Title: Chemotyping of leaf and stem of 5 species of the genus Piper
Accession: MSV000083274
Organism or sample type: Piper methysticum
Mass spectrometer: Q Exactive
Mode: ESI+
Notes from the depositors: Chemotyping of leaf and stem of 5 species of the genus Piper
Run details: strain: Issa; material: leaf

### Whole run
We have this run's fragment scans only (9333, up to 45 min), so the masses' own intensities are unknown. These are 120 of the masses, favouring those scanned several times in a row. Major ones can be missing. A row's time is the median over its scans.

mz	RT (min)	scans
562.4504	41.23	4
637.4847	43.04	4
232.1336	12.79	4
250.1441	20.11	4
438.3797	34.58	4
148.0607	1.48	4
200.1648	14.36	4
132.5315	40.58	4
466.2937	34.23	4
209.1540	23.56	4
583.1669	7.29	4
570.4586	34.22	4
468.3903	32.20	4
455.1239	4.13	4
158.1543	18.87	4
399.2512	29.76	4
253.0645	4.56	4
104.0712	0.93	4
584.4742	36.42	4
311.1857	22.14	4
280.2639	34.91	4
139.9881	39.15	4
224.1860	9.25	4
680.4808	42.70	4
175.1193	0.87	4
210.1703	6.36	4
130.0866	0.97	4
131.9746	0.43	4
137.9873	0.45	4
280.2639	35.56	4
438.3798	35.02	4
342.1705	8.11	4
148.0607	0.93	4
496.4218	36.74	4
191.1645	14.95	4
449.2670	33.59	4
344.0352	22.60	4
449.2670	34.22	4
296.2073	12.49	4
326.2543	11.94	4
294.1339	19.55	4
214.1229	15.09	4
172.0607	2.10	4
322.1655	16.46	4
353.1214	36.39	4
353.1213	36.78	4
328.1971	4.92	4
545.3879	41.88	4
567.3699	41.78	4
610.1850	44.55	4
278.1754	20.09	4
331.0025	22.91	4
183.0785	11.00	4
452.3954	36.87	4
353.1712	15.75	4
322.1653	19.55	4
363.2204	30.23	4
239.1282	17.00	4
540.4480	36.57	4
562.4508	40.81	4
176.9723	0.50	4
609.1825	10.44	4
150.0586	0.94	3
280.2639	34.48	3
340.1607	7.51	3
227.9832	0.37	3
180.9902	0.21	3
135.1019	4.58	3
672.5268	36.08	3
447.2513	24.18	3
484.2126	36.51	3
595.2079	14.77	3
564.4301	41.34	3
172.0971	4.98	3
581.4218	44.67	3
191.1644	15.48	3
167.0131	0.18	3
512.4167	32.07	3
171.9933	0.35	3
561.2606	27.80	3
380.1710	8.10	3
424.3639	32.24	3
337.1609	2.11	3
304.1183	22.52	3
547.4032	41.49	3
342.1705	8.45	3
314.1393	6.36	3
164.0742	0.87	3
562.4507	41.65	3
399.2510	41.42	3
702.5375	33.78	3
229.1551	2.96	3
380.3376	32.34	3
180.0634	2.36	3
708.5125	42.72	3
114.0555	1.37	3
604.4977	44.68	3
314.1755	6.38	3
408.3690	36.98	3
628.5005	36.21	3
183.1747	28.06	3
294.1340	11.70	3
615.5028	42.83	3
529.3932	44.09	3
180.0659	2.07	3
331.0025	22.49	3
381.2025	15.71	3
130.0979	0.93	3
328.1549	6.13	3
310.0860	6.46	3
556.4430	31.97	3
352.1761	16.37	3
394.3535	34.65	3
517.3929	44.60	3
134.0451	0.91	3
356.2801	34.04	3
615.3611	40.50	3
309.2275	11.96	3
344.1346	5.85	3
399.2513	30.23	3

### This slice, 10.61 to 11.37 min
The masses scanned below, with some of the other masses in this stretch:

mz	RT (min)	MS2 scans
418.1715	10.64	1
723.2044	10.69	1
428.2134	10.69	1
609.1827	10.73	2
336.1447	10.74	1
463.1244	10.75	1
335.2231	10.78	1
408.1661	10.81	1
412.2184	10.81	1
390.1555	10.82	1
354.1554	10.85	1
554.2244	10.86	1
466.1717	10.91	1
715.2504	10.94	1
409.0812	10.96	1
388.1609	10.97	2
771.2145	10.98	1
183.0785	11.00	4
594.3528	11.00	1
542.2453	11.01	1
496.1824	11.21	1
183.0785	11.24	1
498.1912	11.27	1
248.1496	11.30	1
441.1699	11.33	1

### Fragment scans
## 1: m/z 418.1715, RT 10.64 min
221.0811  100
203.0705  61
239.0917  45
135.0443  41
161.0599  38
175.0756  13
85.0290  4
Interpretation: Likely formula C18H24O10 ([M+NH4]+, ion C18H28NO10+). Likely class: Fatty Acyls.
Annotated peaks:
- 135.0443: C8H7O2+
- 161.0599: C10H9O2+
- 175.0756: C11H11O2+
- 203.0705: C12H11O3+
- 221.0811: C12H13O4+
- 239.0917: C12H15O5+

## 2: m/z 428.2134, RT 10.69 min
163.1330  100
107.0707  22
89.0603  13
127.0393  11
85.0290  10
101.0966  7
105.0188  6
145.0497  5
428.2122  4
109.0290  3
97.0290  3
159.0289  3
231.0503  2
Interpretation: Likely formula C17H30O11 ([M+NH4]+, ion C17H34NO11+). Likely class: Organooxygen compounds.
Annotated peaks:
- 85.0290: C4H5O2+
- 89.0603: C4H9O2+
- 101.0966: C6H13O+
- 105.0188: C3H5O4+
- 107.0707: C4H11O3+
- 127.0393: C6H7O3+
- 145.0497: C6H9O4+
- 163.1330: C8H19O3+
- 428.2122: precursor
Possible structures for C17H30O11 [M+NH4]+ (probability):
- CCCCOCCOCCOC1OC(COC(=O)CC(=O)O)C(O)C(O)C1O (in silico), p=22%
- something else, p=78%

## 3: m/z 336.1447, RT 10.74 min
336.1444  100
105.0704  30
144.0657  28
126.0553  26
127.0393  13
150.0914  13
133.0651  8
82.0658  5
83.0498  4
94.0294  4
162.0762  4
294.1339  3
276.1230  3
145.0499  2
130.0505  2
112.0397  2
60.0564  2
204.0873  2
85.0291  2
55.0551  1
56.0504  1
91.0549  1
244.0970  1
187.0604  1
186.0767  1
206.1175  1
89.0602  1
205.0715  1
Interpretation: Composition C17H22NO6+; not identified further.
Annotated peaks:
- 55.0551: C4H7+
- 56.0504: C3H6N+
- 82.0658: C5H8N+
- 83.0498: C5H7O+
- 85.0291: C4H5O2+
- 94.0294: C5H4NO+
- 105.0704: C8H9+
- 112.0397: C5H6NO2+
- 126.0553: C6H8NO2+
- 127.0393: C6H7O3+
- 130.0505: C5H8NO3+
- 133.0651: C9H9O+
- 144.0657: C6H10NO3+
- 145.0499: C6H9O4+
- 150.0914: C9H12NO+
- 162.0762: C6H12NO4+
- 204.0873: C8H14NO5+
- 276.1230: C15H18NO4+
- 294.1339: C15H20NO5+
- 336.1444: precursor

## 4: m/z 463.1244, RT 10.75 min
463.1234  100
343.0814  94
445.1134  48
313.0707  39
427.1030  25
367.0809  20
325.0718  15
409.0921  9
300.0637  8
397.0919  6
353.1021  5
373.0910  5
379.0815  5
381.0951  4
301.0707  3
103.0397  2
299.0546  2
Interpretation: Composition C22H23O11+; not identified further. Likely class: Flavonoids.
Annotated peaks:
- 313.0707: C17H13O6+
- 325.0718: C18H13O6+
- 343.0814: C18H15O7+
- 353.1021: C20H17O6+
- 367.0809: C20H15O7+
- 379.0815: C21H15O7+
- 397.0919: C21H17O8+
- 409.0921: C22H17O8+
- 427.1030: C22H19O9+
- 445.1134: C22H21O10+
- 463.1234: precursor

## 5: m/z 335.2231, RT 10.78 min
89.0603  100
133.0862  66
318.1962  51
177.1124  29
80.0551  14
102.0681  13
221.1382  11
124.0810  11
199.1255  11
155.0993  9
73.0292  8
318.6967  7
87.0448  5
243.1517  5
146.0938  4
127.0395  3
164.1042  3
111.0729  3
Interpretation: Likely formula C20H30O4 ([M+H]+, ion C20H31O4+).
Annotated peaks:
- 73.0292: C3H5O2+
- 87.0448: C4H7O2+
Possible structures for C20H30O4 [M+H]+ (probability):
- Prostaglandin J2, CCCCCC(O)C=CC1C(=O)C=CC1CC=CCCCC(=O)O, p=27%
- something else, p=73%

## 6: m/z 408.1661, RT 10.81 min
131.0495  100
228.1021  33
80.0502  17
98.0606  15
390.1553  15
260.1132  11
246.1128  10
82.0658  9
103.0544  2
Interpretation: Likely formula C20H25NO8 ([M+H]+, ion C20H26NO8+). Likely class: Cinnamic acids and derivatives.
Annotated peaks:
- 80.0502: C5H6N+
- 82.0658: C5H8N+
- 98.0606: C5H8NO+
- 131.0495: C9H7O+
- 228.1021: C14H14NO2+
- 246.1128: C14H16NO3+
- 260.1132: C11H18NO6+
- 390.1553: C20H24NO7+

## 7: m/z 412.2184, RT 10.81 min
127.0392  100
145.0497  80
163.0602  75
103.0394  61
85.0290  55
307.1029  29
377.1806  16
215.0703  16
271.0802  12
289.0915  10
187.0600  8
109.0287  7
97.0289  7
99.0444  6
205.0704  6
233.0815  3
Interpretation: Likely formula C17H30O10 ([M+NH4]+, ion C17H34NO10+). Likely class: Saccharolipids.
Annotated peaks:
- 85.0290: C4H5O2+
- 97.0289: C5H5O2+
- 99.0444: C5H7O2+
- 103.0394: C4H7O3+
- 109.0287: C6H5O2+
- 127.0392: C6H7O3+
- 145.0497: C6H9O4+
- 163.0602: C6H11O5+
- 187.0600: C8H11O5+
- 205.0704: C8H13O6+
- 215.0703: C13H11O3+
- 377.1806: C17H29O9+
Possible structures for C17H30O10 [M+NH4]+ (probability):
- CCCC(C)OC1OC(COC(=O)CC(C)(O)CC(=O)O)C(O)C(O)C1O, p=16%
- CC(C)CCOC1OC(COC(=O)CC(C)(O)CC(=O)O)C(O)C(O)C1O (in silico), p=3%
- something else, p=81%

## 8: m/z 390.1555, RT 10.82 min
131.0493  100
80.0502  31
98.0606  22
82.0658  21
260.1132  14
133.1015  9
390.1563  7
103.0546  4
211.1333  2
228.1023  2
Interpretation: Appears at about the same time as scan 6, and the two masses fit one molecule, C20H25NO8, as [M+H]+ there and [M+H-H2O]+ here. That would make the ion C20H24NO7+.
Annotated peaks:
- 80.0502: C5H6N+
- 82.0658: C5H8N+
- 98.0606: C5H8NO+
- 131.0493: C9H7O+
- 133.1015: C10H13+
- 260.1132: C11H18NO6+
- 390.1563: precursor

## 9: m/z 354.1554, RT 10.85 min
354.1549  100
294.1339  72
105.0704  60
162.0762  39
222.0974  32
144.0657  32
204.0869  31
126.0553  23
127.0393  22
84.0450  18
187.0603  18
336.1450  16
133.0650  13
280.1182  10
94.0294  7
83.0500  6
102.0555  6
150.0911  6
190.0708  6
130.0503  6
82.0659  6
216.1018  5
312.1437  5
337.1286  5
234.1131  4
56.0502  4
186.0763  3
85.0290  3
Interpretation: Composition C17H24NO7+; not identified further.
Annotated peaks:
- 56.0502: C3H6N+
- 82.0659: C5H8N+
- 83.0500: C5H7O+
- 84.0450: C4H6NO+
- 85.0290: C4H5O2+
- 94.0294: C5H4NO+
- 102.0555: C4H8NO2+
- 105.0704: C8H9+
- 126.0553: C6H8NO2+
- 127.0393: C6H7O3+
- 130.0503: C5H8NO3+
- 133.0650: C9H9O+
- 144.0657: C6H10NO3+
- 150.0911: C9H12NO+
- 162.0762: C6H12NO4+
- 186.0763: C8H12NO4+
- 187.0603: C8H11O5+
- 190.0708: C7H12NO5+
- 204.0869: C8H14NO5+
- 216.1018: C13H14NO2+
- 222.0974: C8H16NO6+
- 234.1131: C13H16NO3+
- 280.1182: C14H18NO5+
- 294.1339: C15H20NO5+
- 312.1437: C15H22NO6+
- 336.1450: C17H22NO6+
- 337.1286: C17H21O7+
- 354.1549: precursor

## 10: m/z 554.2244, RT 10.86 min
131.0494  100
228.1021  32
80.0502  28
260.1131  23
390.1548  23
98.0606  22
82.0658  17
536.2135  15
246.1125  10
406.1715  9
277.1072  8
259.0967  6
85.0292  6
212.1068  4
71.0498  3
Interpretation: Composition C26H36NO12+; not identified further.
Annotated peaks:
- 80.0502: C5H6N+
- 82.0658: C5H8N+
- 85.0292: C4H5O2+
- 98.0606: C5H8NO+
- 131.0494: C9H7O+
- 228.1021: C14H14NO2+
- 246.1125: C14H16NO3+
- 259.0967: C15H15O4+
- 260.1131: C11H18NO6+
- 277.1072: C15H17O5+
- 390.1548: C20H24NO7+
- 406.1715: C17H28NO10+
- 536.2135: C26H34NO11+

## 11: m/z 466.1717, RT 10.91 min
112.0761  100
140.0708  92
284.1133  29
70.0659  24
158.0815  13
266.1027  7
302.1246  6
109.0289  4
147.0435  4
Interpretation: Level 4: C22H28NO10+.
Annotated peaks:
- 109.0289: C6H5O2+
- 147.0435: C9H7O2+
- 158.0815: C7H12NO3+
- 266.1027: C13H16NO5+
- 284.1133: C13H18NO6+
- 302.1246: C13H20NO7+

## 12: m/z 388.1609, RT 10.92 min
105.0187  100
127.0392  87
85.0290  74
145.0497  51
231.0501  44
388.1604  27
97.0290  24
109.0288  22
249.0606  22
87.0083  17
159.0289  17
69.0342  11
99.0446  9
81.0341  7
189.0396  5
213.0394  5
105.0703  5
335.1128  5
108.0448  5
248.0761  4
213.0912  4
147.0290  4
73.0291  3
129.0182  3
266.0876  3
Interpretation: Likely formula C17H22O9 ([M+NH4]+, ion C17H26NO9+). Likely class: Organooxygen compounds.
Annotated peaks:
- 69.0342: C4H5O+
- 81.0341: C5H5O+
- 85.0290: C4H5O2+
- 87.0083: C3H3O3+
- 97.0290: C5H5O2+
- 99.0446: C5H7O2+
- 105.0187: C3H5O4+
- 105.0703: C8H9+
- 109.0288: C6H5O2+
- 127.0392: C6H7O3+
- 145.0497: C6H9O4+
- 159.0289: C6H7O5+
- 189.0396: C7H9O6+
- 213.0394: C9H9O6+
- 231.0501: C9H11O7+
- 248.0761: C9H14NO7+
- 249.0606: C9H13O8+
- 335.1128: C17H19O7+
- 388.1604: precursor
Possible structures for C17H22O9 [M+NH4]+ (probability):
- O=C(O)CC(=O)OCC1OC(OCCc2ccccc2)C(O)C(O)C1O (in silico), p=15%
- something else, p=85%

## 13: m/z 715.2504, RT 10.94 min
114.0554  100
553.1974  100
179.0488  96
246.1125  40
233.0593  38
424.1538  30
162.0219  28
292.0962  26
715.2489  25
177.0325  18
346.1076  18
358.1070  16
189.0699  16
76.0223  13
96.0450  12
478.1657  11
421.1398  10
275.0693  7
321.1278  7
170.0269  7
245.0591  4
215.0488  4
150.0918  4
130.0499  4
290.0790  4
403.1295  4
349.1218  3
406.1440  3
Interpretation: Mass differences fit C6H10O5 to 553.1974. Low-mass fragments fit 114.0554 C5H8NO2+.

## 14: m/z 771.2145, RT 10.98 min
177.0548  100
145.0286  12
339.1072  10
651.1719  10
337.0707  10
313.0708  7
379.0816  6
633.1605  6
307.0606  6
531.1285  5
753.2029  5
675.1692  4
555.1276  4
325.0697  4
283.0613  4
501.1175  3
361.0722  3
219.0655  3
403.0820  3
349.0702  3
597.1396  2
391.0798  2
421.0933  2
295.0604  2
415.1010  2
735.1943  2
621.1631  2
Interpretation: Composition C37H39O18+; not identified further. Likely class: Flavonoids.
Annotated peaks:
- 145.0286: C9H5O2+
- 177.0548: C10H9O3+
- 307.0606: C18H11O5+
- 313.0708: C17H13O6+
- 337.0707: C19H13O6+
- 339.1072: C16H19O8+
- 379.0816: C21H15O7+
- 531.1285: C29H23O10+
- 633.1605: C33H29O13+
- 651.1719: C33H31O14+
- 753.2029: C37H37O17+

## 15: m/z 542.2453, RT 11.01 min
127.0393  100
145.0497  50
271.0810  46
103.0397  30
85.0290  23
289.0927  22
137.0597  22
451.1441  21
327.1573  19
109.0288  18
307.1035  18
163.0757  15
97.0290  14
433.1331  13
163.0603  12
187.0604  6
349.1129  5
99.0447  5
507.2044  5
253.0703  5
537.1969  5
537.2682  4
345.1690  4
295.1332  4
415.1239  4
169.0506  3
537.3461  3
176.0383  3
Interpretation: Likely formula C22H36O14 ([M+NH4]+, ion C22H40NO14+).
Annotated peaks:
- 85.0290: C4H5O2+
- 97.0290: C5H5O2+
- 99.0447: C5H7O2+
- 103.0397: C4H7O3+
- 109.0288: C6H5O2+
- 127.0393: C6H7O3+
- 137.0597: C8H9O2+
- 145.0497: C6H9O4+
- 163.0603: C6H11O5+
- 163.0757: C10H11O2+
- 187.0604: C8H11O5+
- 253.0703: C12H13O6+
- 271.0810: C12H15O7+
- 289.0927: C12H17O8+
- 295.1332: C19H19O3+
- 307.1035: C12H19O9+
- 349.1129: C14H21O10+

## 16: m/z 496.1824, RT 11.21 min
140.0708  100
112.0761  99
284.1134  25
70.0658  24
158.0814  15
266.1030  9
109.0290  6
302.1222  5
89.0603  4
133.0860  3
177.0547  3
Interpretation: Ranked ion formulas (unconfirmed): C23H30NO11+ 0.88. If C23H30NO11+: fragment formulas: 284.1134 C13H18NO6+, 266.1030 C13H16NO5+, 158.0814 C7H12NO3+, 109.0290 C6H5O2+, 89.0603 C4H9O2+.

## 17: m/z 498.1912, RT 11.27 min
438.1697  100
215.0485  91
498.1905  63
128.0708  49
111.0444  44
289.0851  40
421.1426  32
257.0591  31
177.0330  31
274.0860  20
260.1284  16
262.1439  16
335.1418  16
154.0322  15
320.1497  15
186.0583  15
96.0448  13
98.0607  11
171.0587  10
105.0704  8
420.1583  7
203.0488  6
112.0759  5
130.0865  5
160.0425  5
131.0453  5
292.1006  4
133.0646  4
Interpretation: Mass differences fit C2H4O2 to 438.1697. Ranked ion formulas (unconfirmed): C22H32N3O8S+ 0.78. Top candidate: [M+H]+ of C22H31N3O8S. If C22H32N3O8S+: fragment formulas: 438.1697 C20H28N3O6S+, 421.1426 C20H25N2O6S+, 420.1583 C20H26N3O5S+, 320.1497 C17H22NO5+, 289.0851 C11H17N2O5S+, 274.0860 C10H16N3O4S+, 262.1439 C15H20NO3+, 260.1284 C15H18NO3+, 257.0591 C10H13N2O4S+, 186.0583 C8H12NO2S+, 171.0587 C7H11N2OS+, 160.0425 C6H10NO2S+, 154.0322 C7H8NOS+, 131.0453 C4H7N2O3+, 130.0865 C6H12NO2+, 128.0708 C6H10NO2+, 112.0759 C6H10NO+, 111.0444 C6H7O2+, 105.0704 C8H9+, 98.0607 C5H8NO+, 96.0448 C5H6NO+.

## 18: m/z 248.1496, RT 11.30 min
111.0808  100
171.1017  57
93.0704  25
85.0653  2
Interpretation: Likely formula C11H18O5 ([M+NH4]+, ion C11H22NO5+). Likely class: Carboxylic acids and derivatives.
Annotated peaks:
- 93.0704: C7H9+
- 111.0808: C7H11O+
- 171.1017: C9H15O3+
Possible structures for C11H18O5 [M+NH4]+ (probability):
- [(2S,3R,6S)-3-acetyloxy-6-methyloxan-2-yl]methyl acetate, CC(=O)OCC1OC(C)CCC1OC(C)=O, p=6%
- CC(=O)OC1CC(C)OC(C)C1OC(C)=O (in silico), p=3%
- [(2S,4R)-4-acetyloxy-6-methyloxan-2-yl]methyl acetate, CC(=O)OCC1CC(OC(C)=O)CC(C)O1, p=3%
- something else, p=88%

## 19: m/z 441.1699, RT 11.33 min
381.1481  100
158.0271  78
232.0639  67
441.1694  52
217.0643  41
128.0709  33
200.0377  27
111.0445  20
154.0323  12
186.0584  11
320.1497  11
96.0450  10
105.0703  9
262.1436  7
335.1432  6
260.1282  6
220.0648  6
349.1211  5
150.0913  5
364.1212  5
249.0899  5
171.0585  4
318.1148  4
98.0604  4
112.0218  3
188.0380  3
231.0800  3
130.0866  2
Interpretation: Mass differences fit C2H4O2 to 381.1481. Ranked ion formulas (unconfirmed): C20H29N2O7S+ 0.85. Top candidate: [M+H]+ of C20H28N2O7S. If C20H29N2O7S+: assigned ions: 381.1481 C18H25N2O5S+, 364.1212 C18H22NO5S+, 335.1432 C17H23N2O3S+, 320.1497 C17H22NO5+, 262.1436 C15H20NO3+, 260.1282 C15H18NO3+, 249.0899 C9H17N2O4S+, 232.0639 C9H14NO4S+, 220.0648 C8H14NO4S+, 200.0377 C8H10NO3S+, 186.0584 C8H12NO2S+, 171.0585 C7H11N2OS+, 158.0271 C6H8NO2S+, 154.0323 C7H8NOS+, 150.0913 C9H12NO+, 128.0709 C6H10NO2+, 111.0445 C6H7O2+, 105.0703 C8H9+, 96.0450 C5H6NO+.

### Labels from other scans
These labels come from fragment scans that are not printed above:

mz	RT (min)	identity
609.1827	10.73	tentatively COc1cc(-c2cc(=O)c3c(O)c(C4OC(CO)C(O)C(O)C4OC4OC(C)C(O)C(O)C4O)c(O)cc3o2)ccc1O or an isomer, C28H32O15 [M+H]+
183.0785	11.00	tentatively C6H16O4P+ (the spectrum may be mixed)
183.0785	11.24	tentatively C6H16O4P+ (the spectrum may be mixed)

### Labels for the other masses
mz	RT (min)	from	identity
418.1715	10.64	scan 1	probably C18H24O10 [M+NH4]+
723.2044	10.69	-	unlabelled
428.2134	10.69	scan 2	probably C17H30O11 [M+NH4]+
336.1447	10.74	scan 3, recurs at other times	C17H22NO6+ (perhaps background, or a peak's tail)
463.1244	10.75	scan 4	C22H23O11+
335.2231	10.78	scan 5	probably C20H30O4 [M+H]+
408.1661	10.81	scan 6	probably C20H25NO8 [M+H]+
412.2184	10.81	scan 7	probably C17H30O10 [M+NH4]+
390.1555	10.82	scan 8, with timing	probably [M+H-H2O]+ of the molecule that gives 408.1661 (C20H25NO8)
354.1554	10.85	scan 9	C17H24NO7+
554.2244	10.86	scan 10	C26H36NO12+
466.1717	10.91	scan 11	C22H28NO10+
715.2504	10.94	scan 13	unlabelled
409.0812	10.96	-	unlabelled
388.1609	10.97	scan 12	probably C17H22O9 [M+NH4]+
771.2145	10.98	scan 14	C37H39O18+
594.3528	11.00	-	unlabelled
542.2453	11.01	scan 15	probably C22H36O14 [M+NH4]+
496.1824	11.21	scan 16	unlabelled
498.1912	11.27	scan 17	unlabelled
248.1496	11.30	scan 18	probably C11H18O5 [M+NH4]+
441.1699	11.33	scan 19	unlabelled

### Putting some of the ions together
- At 10.81 min, 2 masses probably come from one molecule, C20H25NO8: 408.1661 [M+H]+ and 390.1555 [M+H-H2O]+.